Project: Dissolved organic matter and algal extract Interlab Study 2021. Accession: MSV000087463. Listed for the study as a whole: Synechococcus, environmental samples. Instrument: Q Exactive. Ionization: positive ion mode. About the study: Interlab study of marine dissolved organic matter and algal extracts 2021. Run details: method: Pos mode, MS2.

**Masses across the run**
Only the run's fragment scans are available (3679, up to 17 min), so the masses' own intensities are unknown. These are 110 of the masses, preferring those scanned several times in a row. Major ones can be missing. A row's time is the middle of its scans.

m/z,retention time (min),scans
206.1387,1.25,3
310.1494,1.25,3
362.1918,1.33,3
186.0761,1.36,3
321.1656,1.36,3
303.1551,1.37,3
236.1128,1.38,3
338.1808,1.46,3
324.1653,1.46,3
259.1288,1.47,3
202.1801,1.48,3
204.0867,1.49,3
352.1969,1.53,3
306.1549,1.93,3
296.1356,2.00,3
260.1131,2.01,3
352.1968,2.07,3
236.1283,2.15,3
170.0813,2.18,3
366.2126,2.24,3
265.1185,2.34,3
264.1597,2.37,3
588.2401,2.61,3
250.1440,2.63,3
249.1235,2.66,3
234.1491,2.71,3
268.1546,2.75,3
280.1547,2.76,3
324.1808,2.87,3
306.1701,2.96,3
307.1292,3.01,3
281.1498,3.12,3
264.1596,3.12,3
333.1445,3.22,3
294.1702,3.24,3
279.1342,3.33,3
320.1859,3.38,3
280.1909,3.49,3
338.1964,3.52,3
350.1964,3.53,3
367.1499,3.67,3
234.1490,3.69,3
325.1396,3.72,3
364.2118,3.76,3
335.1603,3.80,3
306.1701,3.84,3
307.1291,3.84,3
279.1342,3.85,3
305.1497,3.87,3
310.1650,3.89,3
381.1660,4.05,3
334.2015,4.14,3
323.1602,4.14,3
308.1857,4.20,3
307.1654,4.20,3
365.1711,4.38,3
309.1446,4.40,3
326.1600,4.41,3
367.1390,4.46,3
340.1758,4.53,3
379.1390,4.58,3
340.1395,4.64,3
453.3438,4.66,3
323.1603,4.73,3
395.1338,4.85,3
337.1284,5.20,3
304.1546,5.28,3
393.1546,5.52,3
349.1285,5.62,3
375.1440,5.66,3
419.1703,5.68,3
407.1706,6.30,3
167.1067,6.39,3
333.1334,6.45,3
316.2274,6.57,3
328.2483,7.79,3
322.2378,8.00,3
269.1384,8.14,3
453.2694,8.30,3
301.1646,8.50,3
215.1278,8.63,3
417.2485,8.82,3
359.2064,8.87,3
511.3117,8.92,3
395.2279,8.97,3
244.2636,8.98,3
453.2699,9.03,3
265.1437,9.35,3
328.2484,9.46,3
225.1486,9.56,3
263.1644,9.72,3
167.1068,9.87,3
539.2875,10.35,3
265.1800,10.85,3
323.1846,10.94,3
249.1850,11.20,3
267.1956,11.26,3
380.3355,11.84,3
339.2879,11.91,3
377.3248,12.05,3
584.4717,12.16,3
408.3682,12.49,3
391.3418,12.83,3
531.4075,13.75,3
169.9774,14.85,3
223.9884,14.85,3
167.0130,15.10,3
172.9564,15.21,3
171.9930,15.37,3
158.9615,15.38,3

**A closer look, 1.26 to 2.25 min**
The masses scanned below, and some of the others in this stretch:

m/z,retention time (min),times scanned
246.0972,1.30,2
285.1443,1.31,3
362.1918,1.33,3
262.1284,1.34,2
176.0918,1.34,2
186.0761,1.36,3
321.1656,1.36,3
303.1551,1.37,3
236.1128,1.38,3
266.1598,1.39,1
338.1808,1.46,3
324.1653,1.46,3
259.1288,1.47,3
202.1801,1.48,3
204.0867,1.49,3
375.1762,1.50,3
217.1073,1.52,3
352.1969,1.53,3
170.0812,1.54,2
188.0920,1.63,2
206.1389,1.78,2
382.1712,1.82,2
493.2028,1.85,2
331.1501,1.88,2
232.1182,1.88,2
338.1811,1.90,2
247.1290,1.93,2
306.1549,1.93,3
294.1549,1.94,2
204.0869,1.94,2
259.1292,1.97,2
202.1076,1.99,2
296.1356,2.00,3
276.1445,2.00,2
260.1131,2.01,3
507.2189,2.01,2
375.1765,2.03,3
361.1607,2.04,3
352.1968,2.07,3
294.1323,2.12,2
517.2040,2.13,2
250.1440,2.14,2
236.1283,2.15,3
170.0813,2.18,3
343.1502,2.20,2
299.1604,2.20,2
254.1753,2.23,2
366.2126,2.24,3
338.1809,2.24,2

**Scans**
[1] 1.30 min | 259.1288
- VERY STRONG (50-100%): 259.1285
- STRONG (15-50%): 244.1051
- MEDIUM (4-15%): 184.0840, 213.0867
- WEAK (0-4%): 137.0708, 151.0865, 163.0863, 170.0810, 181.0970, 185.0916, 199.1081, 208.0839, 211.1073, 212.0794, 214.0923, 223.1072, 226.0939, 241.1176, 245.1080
Likely formula C11H18N2O5 ([M+H]+, ion C11H19N2O5+).

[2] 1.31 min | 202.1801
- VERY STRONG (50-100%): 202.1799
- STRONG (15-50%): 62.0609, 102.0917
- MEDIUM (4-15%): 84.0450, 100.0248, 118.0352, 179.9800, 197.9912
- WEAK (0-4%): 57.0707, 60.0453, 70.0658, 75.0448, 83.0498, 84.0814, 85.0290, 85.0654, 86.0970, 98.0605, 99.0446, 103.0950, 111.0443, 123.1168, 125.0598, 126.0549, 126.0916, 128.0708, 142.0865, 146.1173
[M+H]+ of C11H23NO2, probably 4-Hydroxy-1-(2-hydroxyethyl)-2,2,6,6-tetramethylpiperidine, CC1(C)CC(O)CC(C)(C)N1CCO. Estimated probability 0.80.
Structure candidates for C11H23NO2 [M+H]+, most likely first:
- 4-Hydroxy-1-(2-hydroxyethyl)-2,2,6,6-tetramethylpiperidine, CC1(C)CC(O)CC(C)(C)N1CCO (0.80)
- something else (0.20)
Peak assignments:
- 62.0609: C2H8NO+
- 75.0448: C3H7O2+
- 83.0498: C5H7O+
- 84.0450: C4H6NO+
- 84.0814: C5H10N+ tetrahydropyridinium (piperidine type)
- 85.0654: C5H9O+
- 99.0446: C5H7O2+
- 102.0917: C5H12NO+
- 123.1168: C9H15+
- 202.1799: C11H24NO2+ (precursor)

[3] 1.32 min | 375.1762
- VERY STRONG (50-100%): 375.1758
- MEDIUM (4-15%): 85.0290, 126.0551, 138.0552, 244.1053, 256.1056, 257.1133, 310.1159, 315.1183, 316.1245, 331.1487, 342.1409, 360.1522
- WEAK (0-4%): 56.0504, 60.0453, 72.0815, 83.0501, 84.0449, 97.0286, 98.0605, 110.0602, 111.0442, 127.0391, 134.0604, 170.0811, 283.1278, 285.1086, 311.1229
Likely formula C16H26N2O8 ([M+H]+, ion C16H27N2O8+). Estimated probability 0.89.
Peak assignments:
- 56.0504: C3H6N+
- 60.0453: C2H6NO+
- 72.0815: C4H10N+
- 83.0501: C5H7O+
- 84.0449: C4H6NO+
- 85.0290: C4H5O2+
- 97.0286: C5H5O2+
- 98.0605: C5H8NO+
- 110.0602: C6H8NO+
- 111.0442: C6H7O2+
- 126.0551: C6H8NO2+
- 127.0391: C6H7O3+
- 134.0604: C8H8NO+
- 138.0552: C7H8NO2+
- 170.0811: C8H12NO3+
- 244.1053: C10H16N2O5+•
- 256.1056: C11H16N2O5+•
- 257.1133: C11H17N2O5+
- 285.1086: C12H17N2O6+ (loss of C4H10O2)
- 310.1159: C14H18N2O6+•
- 315.1183: C13H19N2O7+ (loss of C3H8O)
- 375.1758: C16H27N2O8+ (precursor)

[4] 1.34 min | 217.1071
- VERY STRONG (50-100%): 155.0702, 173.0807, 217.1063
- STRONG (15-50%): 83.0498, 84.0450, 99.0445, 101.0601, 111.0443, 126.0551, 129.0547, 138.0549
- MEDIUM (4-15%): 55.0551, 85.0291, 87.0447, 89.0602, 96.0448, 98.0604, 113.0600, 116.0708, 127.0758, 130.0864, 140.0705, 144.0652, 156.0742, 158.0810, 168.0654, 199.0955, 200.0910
Ion formula probably C10H17O5+. Estimated probability 0.80.
Peak assignments:
- 55.0551: C4H7+
- 83.0498: C5H7O+
- 85.0291: C4H5O2+
- 87.0447: C4H7O2+
- 89.0602: C4H9O2+
- 99.0445: C5H7O2+
- 101.0601: C5H9O2+
- 111.0443: C6H7O2+
- 113.0600: C6H9O2+
- 127.0758: C7H11O2+ (loss of C3H6O3)
- 129.0547: C6H9O3+ (loss of C4H8O2)
- 155.0702: C8H11O3+ (loss of C2H6O2)
- 173.0807: C8H13O4+ (loss of C2H4O)
- 217.1063: C10H17O5+ (precursor)

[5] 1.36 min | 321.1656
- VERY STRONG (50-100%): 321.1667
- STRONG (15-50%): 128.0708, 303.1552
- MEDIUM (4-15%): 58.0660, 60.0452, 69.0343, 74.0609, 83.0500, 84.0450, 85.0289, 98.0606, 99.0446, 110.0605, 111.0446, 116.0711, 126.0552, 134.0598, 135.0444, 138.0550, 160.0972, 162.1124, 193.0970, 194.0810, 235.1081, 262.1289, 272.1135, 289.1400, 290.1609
Likely formula C13H24N2O7 ([M+H]+, ion C13H25N2O7+). A better scan would help confirm this. Estimated probability 0.76.
Peak assignments:
- 58.0660: C3H8N+
- 60.0452: C2H6NO+
- 69.0343: C4H5O+
- 74.0609: C3H8NO+
- 83.0500: C5H7O+
- 84.0450: C4H6NO+
- 85.0289: C4H5O2+
- 98.0606: C5H8NO+
- 99.0446: C5H7O2+
- 110.0605: C6H8NO+
- 111.0446: C6H7O2+
- 116.0711: C5H10NO2+
- 126.0552: C6H8NO2+
- 128.0708: C6H10NO2+
- 134.0598: C8H8NO+
- 135.0444: C8H7O2+
- 138.0550: C7H8NO2+
- 160.0972: C7H14NO3+
- 162.1124: C7H16NO3+
- 193.0970: C10H13N2O2+
- 194.0810: C10H12NO3+
- 235.1081: C12H15N2O3+
- 262.1289: C11H20NO6+ (loss of C2H5NO)
- 272.1135: C12H18NO6+
- 289.1400: C12H21N2O6+ (loss of CH4O)
- 303.1552: C13H23N2O6+ (loss of H2O)
- 321.1667: C13H25N2O7+ (precursor)

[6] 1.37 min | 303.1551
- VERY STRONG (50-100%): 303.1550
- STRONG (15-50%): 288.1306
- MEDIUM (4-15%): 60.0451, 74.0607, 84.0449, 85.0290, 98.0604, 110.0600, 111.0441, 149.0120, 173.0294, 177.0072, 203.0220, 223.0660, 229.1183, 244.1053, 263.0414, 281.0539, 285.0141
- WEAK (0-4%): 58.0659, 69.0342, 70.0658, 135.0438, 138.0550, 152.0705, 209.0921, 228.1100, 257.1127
Likely formula C13H22N2O6 ([M+H]+, ion C13H23N2O6+). Estimated probability 0.82.
Peak assignments:
- 58.0659: C3H8N+
- 60.0451: C2H6NO+
- 69.0342: C4H5O+
- 70.0658: C4H8N+
- 74.0607: C3H8NO+
- 84.0449: C4H6NO+
- 85.0290: C4H5O2+
- 98.0604: C5H8NO+
- 110.0600: C6H8NO+
- 111.0441: C6H7O2+
- 135.0438: C8H7O2+
- 138.0550: C7H8NO2+
- 152.0705: C8H10NO2+
- 209.0921: C10H13N2O3+
- 229.1183: C10H17N2O4+ (loss of C3H6O2)
- 244.1053: C10H16N2O5+•
- 303.1550: C13H23N2O6+ (precursor)

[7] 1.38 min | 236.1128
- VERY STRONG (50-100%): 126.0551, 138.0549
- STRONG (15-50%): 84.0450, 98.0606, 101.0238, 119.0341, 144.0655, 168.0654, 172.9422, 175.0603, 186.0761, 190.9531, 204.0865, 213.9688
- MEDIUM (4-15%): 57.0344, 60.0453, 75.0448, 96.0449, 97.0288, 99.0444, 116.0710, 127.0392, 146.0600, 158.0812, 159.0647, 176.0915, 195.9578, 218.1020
[M+H]+ of C9H17NO6; a weak lead is Methyl 2-acetamido-2-deoxy-glucopyranoside, COC1OC(CO)C(O)C(O)C1NC(C)=O or something close to it. Estimated probability 0.55.
Peak assignments:
- 57.0344: C3H5O+
- 60.0453: C2H6NO+
- 75.0448: C3H7O2+
- 84.0450: C4H6NO+
- 96.0449: C5H6NO+
- 97.0288: C5H5O2+
- 98.0606: C5H8NO+
- 99.0444: C5H7O2+
- 101.0238: C4H5O3+
- 116.0710: C5H10NO2+
- 119.0341: C4H7O4+
- 126.0551: C6H8NO2+
- 127.0392: C6H7O3+
- 138.0549: C7H8NO2+
- 144.0655: C6H10NO3+ (loss of C3H8O3)
- 146.0600: C9H8NO+
- 158.0812: C7H12NO3+ (loss of C2H6O3)
- 159.0647: C7H11O4+ (loss of C2H7NO2)
- 168.0654: C8H10NO3+
- 175.0603: C7H11O5+ (loss of C2H7NO)
- 176.0915: C7H14NO4+ (loss of C2H4O2)
- 186.0761: C8H12NO4+
- 204.0865: C8H14NO5+ (loss of CH4O)

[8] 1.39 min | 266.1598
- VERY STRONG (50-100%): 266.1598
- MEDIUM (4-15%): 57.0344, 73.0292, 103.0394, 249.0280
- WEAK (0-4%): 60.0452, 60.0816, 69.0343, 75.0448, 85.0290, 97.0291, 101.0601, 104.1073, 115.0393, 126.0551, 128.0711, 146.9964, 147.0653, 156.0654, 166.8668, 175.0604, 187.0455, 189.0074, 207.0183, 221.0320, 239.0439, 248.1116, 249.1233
Ion formula probably C11H24NO6+. Estimated probability 0.80.
Structure candidates for C11H24NO6 [M]+, most likely first:
- C[N+](C)(C)CCOC1OC(CO)C(O)C(O)C1O (0.27)
- C[N+](C)(C)CCOCC1OC(O)C(O)C(O)C1O (0.04)
- something else (0.69)
Peak assignments:
- 57.0344: C3H5O+
- 60.0452: C2H6NO+
- 60.0816: C3H10N+
- 69.0343: C4H5O+
- 73.0292: C3H5O2+
- 75.0448: C3H7O2+
- 85.0290: C4H5O2+
- 97.0291: C5H5O2+
- 101.0601: C5H9O2+
- 103.0394: C4H7O3+
- 104.1073: C5H14NO+
- 115.0393: C5H7O3+
- 126.0551: C6H8NO2+
- 128.0711: C6H10NO2+
- 147.0653: C6H11O4+
- 266.1598: C11H24NO6+ (precursor)

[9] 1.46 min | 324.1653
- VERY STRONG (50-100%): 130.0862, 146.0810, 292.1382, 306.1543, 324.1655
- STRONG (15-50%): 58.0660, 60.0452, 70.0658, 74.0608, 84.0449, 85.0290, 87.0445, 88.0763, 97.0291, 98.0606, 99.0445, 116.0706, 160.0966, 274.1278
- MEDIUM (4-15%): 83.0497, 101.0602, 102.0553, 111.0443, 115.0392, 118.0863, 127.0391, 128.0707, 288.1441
Likely formula C13H25NO8 ([M+H]+, ion C13H26NO8+). Estimated probability 0.93.
Peak assignments:
- 58.0660: C3H8N+
- 60.0452: C2H6NO+
- 70.0658: C4H8N+
- 74.0608: C3H8NO+
- 83.0497: C5H7O+
- 84.0449: C4H6NO+
- 85.0290: C4H5O2+
- 87.0445: C4H7O2+
- 88.0763: C4H10NO+
- 97.0291: C5H5O2+
- 98.0606: C5H8NO+
- 99.0445: C5H7O2+
- 101.0602: C5H9O2+
- 102.0553: C4H8NO2+
- 111.0443: C6H7O2+
- 115.0392: C5H7O3+
- 116.0706: C5H10NO2+
- 118.0863: C5H12NO2+
- 127.0391: C6H7O3+
- 128.0707: C6H10NO2+
- 130.0862: C6H12NO2+
- 146.0810: C6H12NO3+
- 160.0966: C7H14NO3+
- 288.1441: C13H22NO6+ (loss of 2 H2O)
- 324.1655: C13H26NO8+ (precursor)

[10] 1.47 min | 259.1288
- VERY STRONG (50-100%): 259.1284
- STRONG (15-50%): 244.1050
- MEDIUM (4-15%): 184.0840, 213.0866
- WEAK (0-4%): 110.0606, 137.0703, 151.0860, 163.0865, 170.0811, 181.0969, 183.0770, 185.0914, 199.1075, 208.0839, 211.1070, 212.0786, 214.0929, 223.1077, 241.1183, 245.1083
Likely formula C11H18N2O5 ([M+H]+, ion C11H19N2O5+).

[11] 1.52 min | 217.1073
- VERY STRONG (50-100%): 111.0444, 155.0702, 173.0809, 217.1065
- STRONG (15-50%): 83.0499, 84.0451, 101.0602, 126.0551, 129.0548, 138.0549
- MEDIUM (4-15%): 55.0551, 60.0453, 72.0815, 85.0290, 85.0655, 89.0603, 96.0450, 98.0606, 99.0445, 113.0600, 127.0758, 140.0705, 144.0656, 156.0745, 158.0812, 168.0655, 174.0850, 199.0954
[M+H]+ of C10H16O5; a weak lead is Lactone G (AA-DEG), O=C1CCCCC(=O)OCCOCCO1 or something close to it. Estimated probability 0.59.
Structure candidates for C10H16O5 [M+H]+, most likely first:
- Lactone G (AA-DEG), O=C1CCCCC(=O)OCCOCCO1 (0.35)
- something else (0.65)
Peak assignments:
- 55.0551: C4H7+
- 83.0499: C5H7O+
- 85.0290: C4H5O2+
- 85.0655: C5H9O+
- 89.0603: C4H9O2+
- 99.0445: C5H7O2+
- 101.0602: C5H9O2+
- 111.0444: C6H7O2+
- 113.0600: C6H9O2+
- 127.0758: C7H11O2+ (loss of C3H6O3)
- 129.0548: C6H9O3+ (loss of C4H8O2)
- 155.0702: C8H11O3+ (loss of C2H6O2)
- 173.0809: C8H13O4+ (loss of C2H4O)
- 217.1065: C10H17O5+ (precursor)

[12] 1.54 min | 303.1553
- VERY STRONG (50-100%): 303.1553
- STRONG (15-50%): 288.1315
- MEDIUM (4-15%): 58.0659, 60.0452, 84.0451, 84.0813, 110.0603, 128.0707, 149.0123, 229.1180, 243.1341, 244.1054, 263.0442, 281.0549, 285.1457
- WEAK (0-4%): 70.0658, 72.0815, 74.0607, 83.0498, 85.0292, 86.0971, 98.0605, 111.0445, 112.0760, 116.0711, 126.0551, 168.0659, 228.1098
Likely formula C13H22N2O6 ([M+H]+, ion C13H23N2O6+). Estimated probability 0.83.
Peak assignments:
- 58.0659: C3H8N+
- 60.0452: C2H6NO+
- 70.0658: C4H8N+
- 72.0815: C4H10N+
- 74.0607: C3H8NO+
- 83.0498: C5H7O+
- 84.0451: C4H6NO+
- 84.0813: C5H10N+
- 85.0292: C4H5O2+
- 86.0971: C5H12N+
- 98.0605: C5H8NO+
- 110.0603: C6H8NO+
- 111.0445: C6H7O2+
- 112.0760: C6H10NO+
- 116.0711: C5H10NO2+
- 126.0551: C6H8NO2+
- 128.0707: C6H10NO2+
- 168.0659: C8H10NO3+
- 243.1341: C11H19N2O4+ (loss of C2H4O2)
- 244.1054: C10H16N2O5+•
- 285.1457: C13H21N2O5+ (loss of H2O)
- 288.1315: C12H20N2O6+•
- 303.1553: C13H23N2O6+ (precursor)

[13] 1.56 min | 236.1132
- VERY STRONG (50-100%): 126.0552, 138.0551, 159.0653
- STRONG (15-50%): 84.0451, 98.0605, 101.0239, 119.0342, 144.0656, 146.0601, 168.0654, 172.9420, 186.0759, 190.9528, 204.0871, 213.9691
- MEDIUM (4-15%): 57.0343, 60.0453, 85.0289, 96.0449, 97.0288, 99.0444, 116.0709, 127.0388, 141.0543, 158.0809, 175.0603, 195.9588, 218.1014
[M+H]+ of C9H17NO6; a weak lead is Methyl 2-acetamido-2-deoxy-glucopyranoside, COC1OC(CO)C(O)C(O)C1NC(C)=O or something close to it. Estimated probability 0.55.
Peak assignments:
- 57.0343: C3H5O+
- 60.0453: C2H6NO+
- 84.0451: C4H6NO+
- 85.0289: C4H5O2+
- 96.0449: C5H6NO+
- 97.0288: C5H5O2+
- 98.0605: C5H8NO+
- 99.0444: C5H7O2+
- 101.0239: C4H5O3+
- 116.0709: C5H10NO2+
- 119.0342: C4H7O4+
- 126.0552: C6H8NO2+
- 127.0388: C6H7O3+
- 138.0551: C7H8NO2+
- 141.0543: C7H9O3+
- 144.0656: C6H10NO3+ (loss of C3H8O3)
- 146.0601: C9H8NO+
- 158.0809: C7H12NO3+ (loss of C2H6O3)
- 159.0653: C7H11O4+ (loss of C2H7NO2)
- 168.0654: C8H10NO3+
- 175.0603: C7H11O5+ (loss of C2H7NO)
- 186.0759: C8H12NO4+
- 204.0871: C8H14NO5+ (loss of CH4O)

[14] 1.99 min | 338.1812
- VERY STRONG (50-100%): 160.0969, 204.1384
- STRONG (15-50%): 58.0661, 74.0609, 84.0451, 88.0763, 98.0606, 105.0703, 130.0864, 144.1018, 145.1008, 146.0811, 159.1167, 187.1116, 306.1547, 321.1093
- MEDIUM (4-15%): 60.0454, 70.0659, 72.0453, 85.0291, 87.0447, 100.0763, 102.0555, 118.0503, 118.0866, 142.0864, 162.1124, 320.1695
Ion formula C14H28NO8+; adduct and structure open. Estimated probability 0.98.
Peak assignments:
- 58.0661: C3H8N+
- 60.0454: C2H6NO+
- 70.0659: C4H8N+
- 72.0453: C3H6NO+
- 74.0609: C3H8NO+
- 84.0451: C4H6NO+
- 85.0291: C4H5O2+
- 87.0447: C4H7O2+
- 88.0763: C4H10NO+
- 98.0606: C5H8NO+
- 100.0763: C5H10NO+
- 102.0555: C4H8NO2+
- 105.0703: C8H9+
- 118.0503: C4H8NO3+
- 118.0866: C5H12NO2+
- 130.0864: C6H12NO2+
- 142.0864: C7H12NO2+
- 144.1018: C7H14NO2+
- 145.1008: C11H13+
- 146.0811: C6H12NO3+
- 159.1167: C12H15+
- 160.0969: C7H14NO3+
- 162.1124: C7H16NO3+
- 187.1116: C13H15O+
- 204.1384: C13H18NO+
- 306.1547: C13H24NO7+ (loss of CH4O)

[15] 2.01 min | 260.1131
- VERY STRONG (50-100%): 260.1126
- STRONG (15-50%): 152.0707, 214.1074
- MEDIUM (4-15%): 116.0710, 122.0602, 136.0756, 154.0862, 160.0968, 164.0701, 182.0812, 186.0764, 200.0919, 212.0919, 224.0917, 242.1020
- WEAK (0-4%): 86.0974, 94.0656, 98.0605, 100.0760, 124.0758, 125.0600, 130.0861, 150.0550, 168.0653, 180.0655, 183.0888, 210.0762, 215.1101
Likely formula C11H17NO6 ([M+H]+, ion C11H18NO6+). Estimated probability 0.96. Class: Carboxylic acids and derivatives.
Peak assignments:
- 86.0974: C5H12N+
- 94.0656: C6H8N+
- 98.0605: C5H8NO+
- 100.0760: C5H10NO+
- 116.0710: C5H10NO2+
- 122.0602: C7H8NO+
- 124.0758: C7H10NO+
- 125.0600: C7H9O2+
- 130.0861: C6H12NO2+
- 136.0756: C8H10NO+
- 150.0550: C8H8NO2+
- 152.0707: C8H10NO2+
- 154.0862: C8H12NO2+
- 160.0968: C7H14NO3+
- 168.0653: C8H10NO3+ (loss of C3H8O3)
- 180.0655: C9H10NO3+
- 182.0812: C9H12NO3+ (loss of C2H6O3)
- 186.0764: C8H12NO4+ (loss of C3H6O2)
- 200.0919: C9H14NO4+ (loss of C2H4O2)
- 210.0762: C10H12NO4+
- 212.0919: C10H14NO4+ (loss of CH4O2)
- 214.1074: C10H16NO4+ (loss of CH2O2)
- 224.0917: C11H14NO4+ (loss of 2 H2O)
- 260.1126: C11H18NO6+ (precursor)

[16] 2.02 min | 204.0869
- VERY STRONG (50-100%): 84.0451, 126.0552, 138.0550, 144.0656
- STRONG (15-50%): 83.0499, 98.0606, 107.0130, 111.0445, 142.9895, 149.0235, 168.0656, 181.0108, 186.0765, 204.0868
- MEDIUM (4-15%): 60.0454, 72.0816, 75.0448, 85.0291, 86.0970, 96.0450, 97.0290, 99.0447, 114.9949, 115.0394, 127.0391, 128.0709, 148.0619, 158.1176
Ion formula C8H14NO5+; adduct and structure open. Estimated probability 1.00.
Peak assignments:
- 60.0454: C2H6NO+
- 72.0816: C4H10N+
- 75.0448: C3H7O2+
- 83.0499: C5H7O+
- 84.0451: C4H6NO+
- 85.0291: C4H5O2+
- 86.0970: C5H12N+
- 96.0450: C5H6NO+
- 97.0290: C5H5O2+
- 98.0606: C5H8NO+
- 99.0447: C5H7O2+
- 111.0445: C6H7O2+ (loss of C2H7NO3)
- 115.0394: C5H7O3+ (loss of C3H7NO2)
- 126.0552: C6H8NO2+ (loss of C2H6O3)
- 127.0391: C6H7O3+ (loss of C2H7NO2)
- 128.0709: C6H10NO2+ (loss of C2H4O3)
- 138.0550: C7H8NO2+
- 144.0656: C6H10NO3+ (loss of C2H4O2)
- 168.0656: C8H10NO3+ (loss of 2 H2O)
- 186.0765: C8H12NO4+ (loss of H2O)
- 204.0868: C8H14NO5+ (precursor)

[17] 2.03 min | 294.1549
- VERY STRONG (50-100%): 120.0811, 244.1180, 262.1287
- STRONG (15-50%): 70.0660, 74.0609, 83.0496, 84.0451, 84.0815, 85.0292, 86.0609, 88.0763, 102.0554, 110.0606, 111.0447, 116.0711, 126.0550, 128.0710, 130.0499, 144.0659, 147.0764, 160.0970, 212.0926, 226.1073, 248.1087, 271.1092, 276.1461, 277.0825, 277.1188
Likely formula C12H23NO7 ([M+H]+, ion C12H24NO7+). Estimated probability 0.97.
Peak assignments:
- 70.0660: C4H8N+
- 74.0609: C3H8NO+
- 83.0496: C5H7O+
- 84.0451: C4H6NO+
- 84.0815: C5H10N+
- 85.0292: C4H5O2+
- 86.0609: C4H8NO+
- 88.0763: C4H10NO+
- 102.0554: C4H8NO2+
- 110.0606: C6H8NO+
- 111.0447: C6H7O2+
- 116.0711: C5H10NO2+
- 120.0811: C8H10N+
- 126.0550: C6H8NO2+
- 128.0710: C6H10NO2+
- 130.0499: C5H8NO3+
- 144.0659: C6H10NO3+
- 160.0970: C7H14NO3+
- 212.0926: C10H14NO4+
- 226.1073: C11H16NO4+
- 244.1180: C11H18NO5+
- 262.1287: C11H20NO6+ (loss of CH4O)
- 276.1461: C12H22NO6+ (loss of H2O)

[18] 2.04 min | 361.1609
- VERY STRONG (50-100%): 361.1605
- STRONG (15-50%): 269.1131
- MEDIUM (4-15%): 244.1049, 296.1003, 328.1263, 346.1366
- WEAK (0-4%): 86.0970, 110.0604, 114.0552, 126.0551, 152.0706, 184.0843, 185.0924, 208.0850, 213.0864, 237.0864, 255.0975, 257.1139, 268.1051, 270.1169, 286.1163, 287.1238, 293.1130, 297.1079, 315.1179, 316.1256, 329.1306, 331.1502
Likely formula C15H24N2O8 ([M+H]+, ion C15H25N2O8+). Estimated probability 0.96.
Peak assignments:
- 86.0970: C5H12N+
- 114.0552: C5H8NO2+
- 126.0551: C6H8NO2+
- 152.0706: C8H10NO2+
- 184.0843: C8H12N2O3+•
- 185.0924: C8H13N2O3+
- 255.0975: C11H15N2O5+
- 257.1139: C11H17N2O5+
- 269.1131: C12H17N2O5+ (loss of C3H8O3)
- 287.1238: C12H19N2O6+ (loss of C3H6O2)
- 293.1130: C14H17N2O5+
- 296.1003: C13H16N2O6+•
- 297.1079: C13H17N2O6+
- 328.1263: C14H20N2O7+•
- 331.1502: C14H23N2O7+ (loss of CH2O)
- 361.1605: C15H25N2O8+ (precursor)

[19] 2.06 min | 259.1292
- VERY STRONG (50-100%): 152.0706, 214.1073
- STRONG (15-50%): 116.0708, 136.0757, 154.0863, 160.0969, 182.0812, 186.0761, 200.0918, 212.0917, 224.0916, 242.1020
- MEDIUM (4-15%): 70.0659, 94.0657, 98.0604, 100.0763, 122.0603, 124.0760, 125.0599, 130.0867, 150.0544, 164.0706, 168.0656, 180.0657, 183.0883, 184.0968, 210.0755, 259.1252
Ion formula C11H19N2O5+; adduct and structure open. Estimated probability 1.00.
Peak assignments:
- 70.0659: C4H8N+
- 94.0657: C6H8N+
- 98.0604: C5H8NO+
- 100.0763: C5H10NO+
- 116.0708: C5H10NO2+
- 122.0603: C7H8NO+
- 124.0760: C7H10NO+
- 125.0599: C7H9O2+
- 130.0867: C6H12NO2+
- 136.0757: C8H10NO+
- 152.0706: C8H10NO2+
- 154.0863: C8H12NO2+
- 160.0969: C7H14NO3+ (loss of C4H5NO2)
- 164.0706: C9H10NO2+
- 168.0656: C8H10NO3+ (loss of C3H9NO2)
- 180.0657: C9H10NO3+
- 182.0812: C9H12NO3+ (loss of C2H7NO2)
- 184.0968: C9H14NO3+ (loss of C2H5NO2)
- 186.0761: C8H12NO4+ (loss of C3H7NO)
- 200.0918: C9H14NO4+ (loss of C2H5NO)
- 212.0917: C10H14NO4+ (loss of CH5NO)
- 214.1073: C10H16NO4+ (loss of CH3NO)
- 224.0916: C11H14NO4+ (loss of H2O + NH3)

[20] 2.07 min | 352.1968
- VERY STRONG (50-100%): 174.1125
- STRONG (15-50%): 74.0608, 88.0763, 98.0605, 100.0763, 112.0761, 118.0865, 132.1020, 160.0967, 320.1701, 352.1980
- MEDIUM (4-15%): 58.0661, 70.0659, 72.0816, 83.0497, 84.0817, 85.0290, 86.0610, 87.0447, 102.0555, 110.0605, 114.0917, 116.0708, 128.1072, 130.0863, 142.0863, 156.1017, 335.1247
Ion formula C15H30NO8+; adduct and structure open. Estimated probability 0.99.
Peak assignments:
- 58.0661: C3H8N+
- 70.0659: C4H8N+
- 72.0816: C4H10N+
- 74.0608: C3H8NO+
- 83.0497: C5H7O+
- 84.0817: C5H10N+
- 85.0290: C4H5O2+
- 86.0610: C4H8NO+
- 87.0447: C4H7O2+
- 88.0763: C4H10NO+
- 98.0605: C5H8NO+
- 100.0763: C5H10NO+
- 102.0555: C4H8NO2+
- 110.0605: C6H8NO+
- 112.0761: C6H10NO+
- 114.0917: C6H12NO+
- 116.0708: C5H10NO2+
- 118.0865: C5H12NO2+
- 128.1072: C7H14NO+
- 130.0863: C6H12NO2+
- 132.1020: C6H14NO2+
- 142.0863: C7H12NO2+
- 156.1017: C8H14NO2+
- 160.0967: C7H14NO3+
- 174.1125: C8H16NO3+
- 320.1701: C14H26NO7+ (loss of CH4O)
- 352.1980: C15H30NO8+ (precursor)

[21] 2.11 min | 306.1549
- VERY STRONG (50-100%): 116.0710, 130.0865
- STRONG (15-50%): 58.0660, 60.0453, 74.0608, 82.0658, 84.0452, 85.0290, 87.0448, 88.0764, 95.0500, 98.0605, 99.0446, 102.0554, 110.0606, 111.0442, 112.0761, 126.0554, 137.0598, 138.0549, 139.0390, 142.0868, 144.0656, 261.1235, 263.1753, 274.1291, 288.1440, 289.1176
Ion formula probably C13H24NO7+. Estimated probability 0.84.
Peak assignments:
- 58.0660: C3H8N+
- 60.0453: C2H6NO+
- 74.0608: C3H8NO+
- 82.0658: C5H8N+
- 84.0452: C4H6NO+
- 85.0290: C4H5O2+
- 87.0448: C4H7O2+
- 88.0764: C4H10NO+
- 95.0500: C6H7O+
- 98.0605: C5H8NO+
- 99.0446: C5H7O2+
- 102.0554: C4H8NO2+
- 110.0606: C6H8NO+
- 111.0442: C6H7O2+
- 112.0761: C6H10NO+
- 116.0710: C5H10NO2+
- 126.0554: C6H8NO2+
- 130.0865: C6H12NO2+
- 137.0598: C8H9O2+
- 138.0549: C7H8NO2+
- 139.0390: C7H7O3+
- 142.0868: C7H12NO2+
- 144.0656: C6H10NO3+
- 274.1291: C12H20NO6+ (loss of CH4O)
- 288.1440: C13H22NO6+ (loss of H2O)

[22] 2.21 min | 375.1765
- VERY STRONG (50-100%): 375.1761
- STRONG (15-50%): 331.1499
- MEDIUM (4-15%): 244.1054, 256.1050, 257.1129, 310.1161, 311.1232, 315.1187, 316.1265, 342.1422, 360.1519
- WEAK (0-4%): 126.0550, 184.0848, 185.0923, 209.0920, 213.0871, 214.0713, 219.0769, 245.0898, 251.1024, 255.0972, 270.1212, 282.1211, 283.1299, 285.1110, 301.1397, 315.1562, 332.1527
Likely formula C16H26N2O8 ([M+H]+, ion C16H27N2O8+). Estimated probability 0.90.
Peak assignments:
- 126.0550: C6H8NO2+
- 184.0848: C8H12N2O3+•
- 185.0923: C8H13N2O3+
- 209.0920: C10H13N2O3+
- 213.0871: C9H13N2O4+
- 214.0713: C9H12NO5+
- 244.1054: C10H16N2O5+•
- 283.1299: C13H19N2O5+ (loss of C3H8O3)
- 301.1397: C13H21N2O6+ (loss of C3H6O2)
- 310.1161: C14H18N2O6+•
- 315.1187: C13H19N2O7+ (loss of C3H8O)
- 315.1562: C14H23N2O6+ (loss of C2H4O2)
- 316.1265: C13H20N2O7+•
- 331.1499: C14H23N2O7+ (loss of C2H4O)
- 342.1422: C15H22N2O7+•
- 375.1761: C16H27N2O8+ (precursor)

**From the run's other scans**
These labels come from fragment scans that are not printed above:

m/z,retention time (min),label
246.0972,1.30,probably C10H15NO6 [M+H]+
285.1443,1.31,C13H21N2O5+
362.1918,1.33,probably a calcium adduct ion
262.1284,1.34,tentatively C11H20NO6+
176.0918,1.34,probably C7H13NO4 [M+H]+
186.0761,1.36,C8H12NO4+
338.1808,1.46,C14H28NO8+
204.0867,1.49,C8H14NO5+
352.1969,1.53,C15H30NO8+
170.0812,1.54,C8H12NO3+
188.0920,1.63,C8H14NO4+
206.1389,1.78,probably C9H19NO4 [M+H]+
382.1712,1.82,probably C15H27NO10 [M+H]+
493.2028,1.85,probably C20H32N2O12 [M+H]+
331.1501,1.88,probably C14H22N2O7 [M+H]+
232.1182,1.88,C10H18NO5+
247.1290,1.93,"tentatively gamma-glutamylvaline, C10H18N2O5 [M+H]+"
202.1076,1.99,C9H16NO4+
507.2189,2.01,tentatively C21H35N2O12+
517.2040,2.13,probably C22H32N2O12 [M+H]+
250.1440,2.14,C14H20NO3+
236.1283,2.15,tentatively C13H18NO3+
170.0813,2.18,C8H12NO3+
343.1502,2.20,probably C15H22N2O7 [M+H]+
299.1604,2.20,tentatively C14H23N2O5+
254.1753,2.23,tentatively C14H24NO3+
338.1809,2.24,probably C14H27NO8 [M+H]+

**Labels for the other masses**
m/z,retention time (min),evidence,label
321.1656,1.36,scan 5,probably C13H24N2O7 [M+H]+
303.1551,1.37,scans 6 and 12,probably C13H22N2O6 [M+H]+
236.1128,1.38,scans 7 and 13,"tentatively Methyl 2-acetamido-2-deoxy-glucopyranoside or an isomer, C9H17NO6 [M+H]+"
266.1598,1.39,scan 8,tentatively C11H24NO6+
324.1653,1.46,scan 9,probably C13H25NO8 [M+H]+
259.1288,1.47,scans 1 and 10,probably C11H18N2O5 [M+H]+
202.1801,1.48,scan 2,"likely 4-Hydroxy-1-(2-hydroxyethyl)-2,2,6,6-tetramethylpiperidine, C11H23NO2 [M+H]+, usually a lab contaminant"
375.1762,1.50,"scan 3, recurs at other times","probably C16H26N2O8 [M+H]+ (perhaps background, or a peak's tail)"
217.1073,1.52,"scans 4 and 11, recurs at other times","tentatively Lactone G (AA-DEG) or an isomer, C10H16O5 [M+H]+, usually a lab contaminant (perhaps background, or a peak's tail)"
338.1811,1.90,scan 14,C14H28NO8+
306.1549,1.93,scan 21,tentatively C13H24NO7+
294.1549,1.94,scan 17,probably C12H23NO7 [M+H]+
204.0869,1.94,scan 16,C8H14NO5+
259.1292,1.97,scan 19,C11H19N2O5+
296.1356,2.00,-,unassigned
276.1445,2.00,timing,probably [M+H-H2O]+ of the molecule that gives 294.1549 (C12H23NO7)
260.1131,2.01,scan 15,probably C11H17NO6 [M+H]+
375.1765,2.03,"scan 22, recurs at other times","probably C16H26N2O8 [M+H]+ (perhaps background, or a peak's tail)"
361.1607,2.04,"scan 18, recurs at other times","probably C15H24N2O8 [M+H]+ (perhaps background, or a peak's tail)"
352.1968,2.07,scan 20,C15H30NO8+
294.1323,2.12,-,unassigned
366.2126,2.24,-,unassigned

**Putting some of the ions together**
- At 1.94 min, 2 masses probably come from one molecule, C12H23NO7: 294.1549 [M+H]+ and 276.1445 [M+H-H2O]+.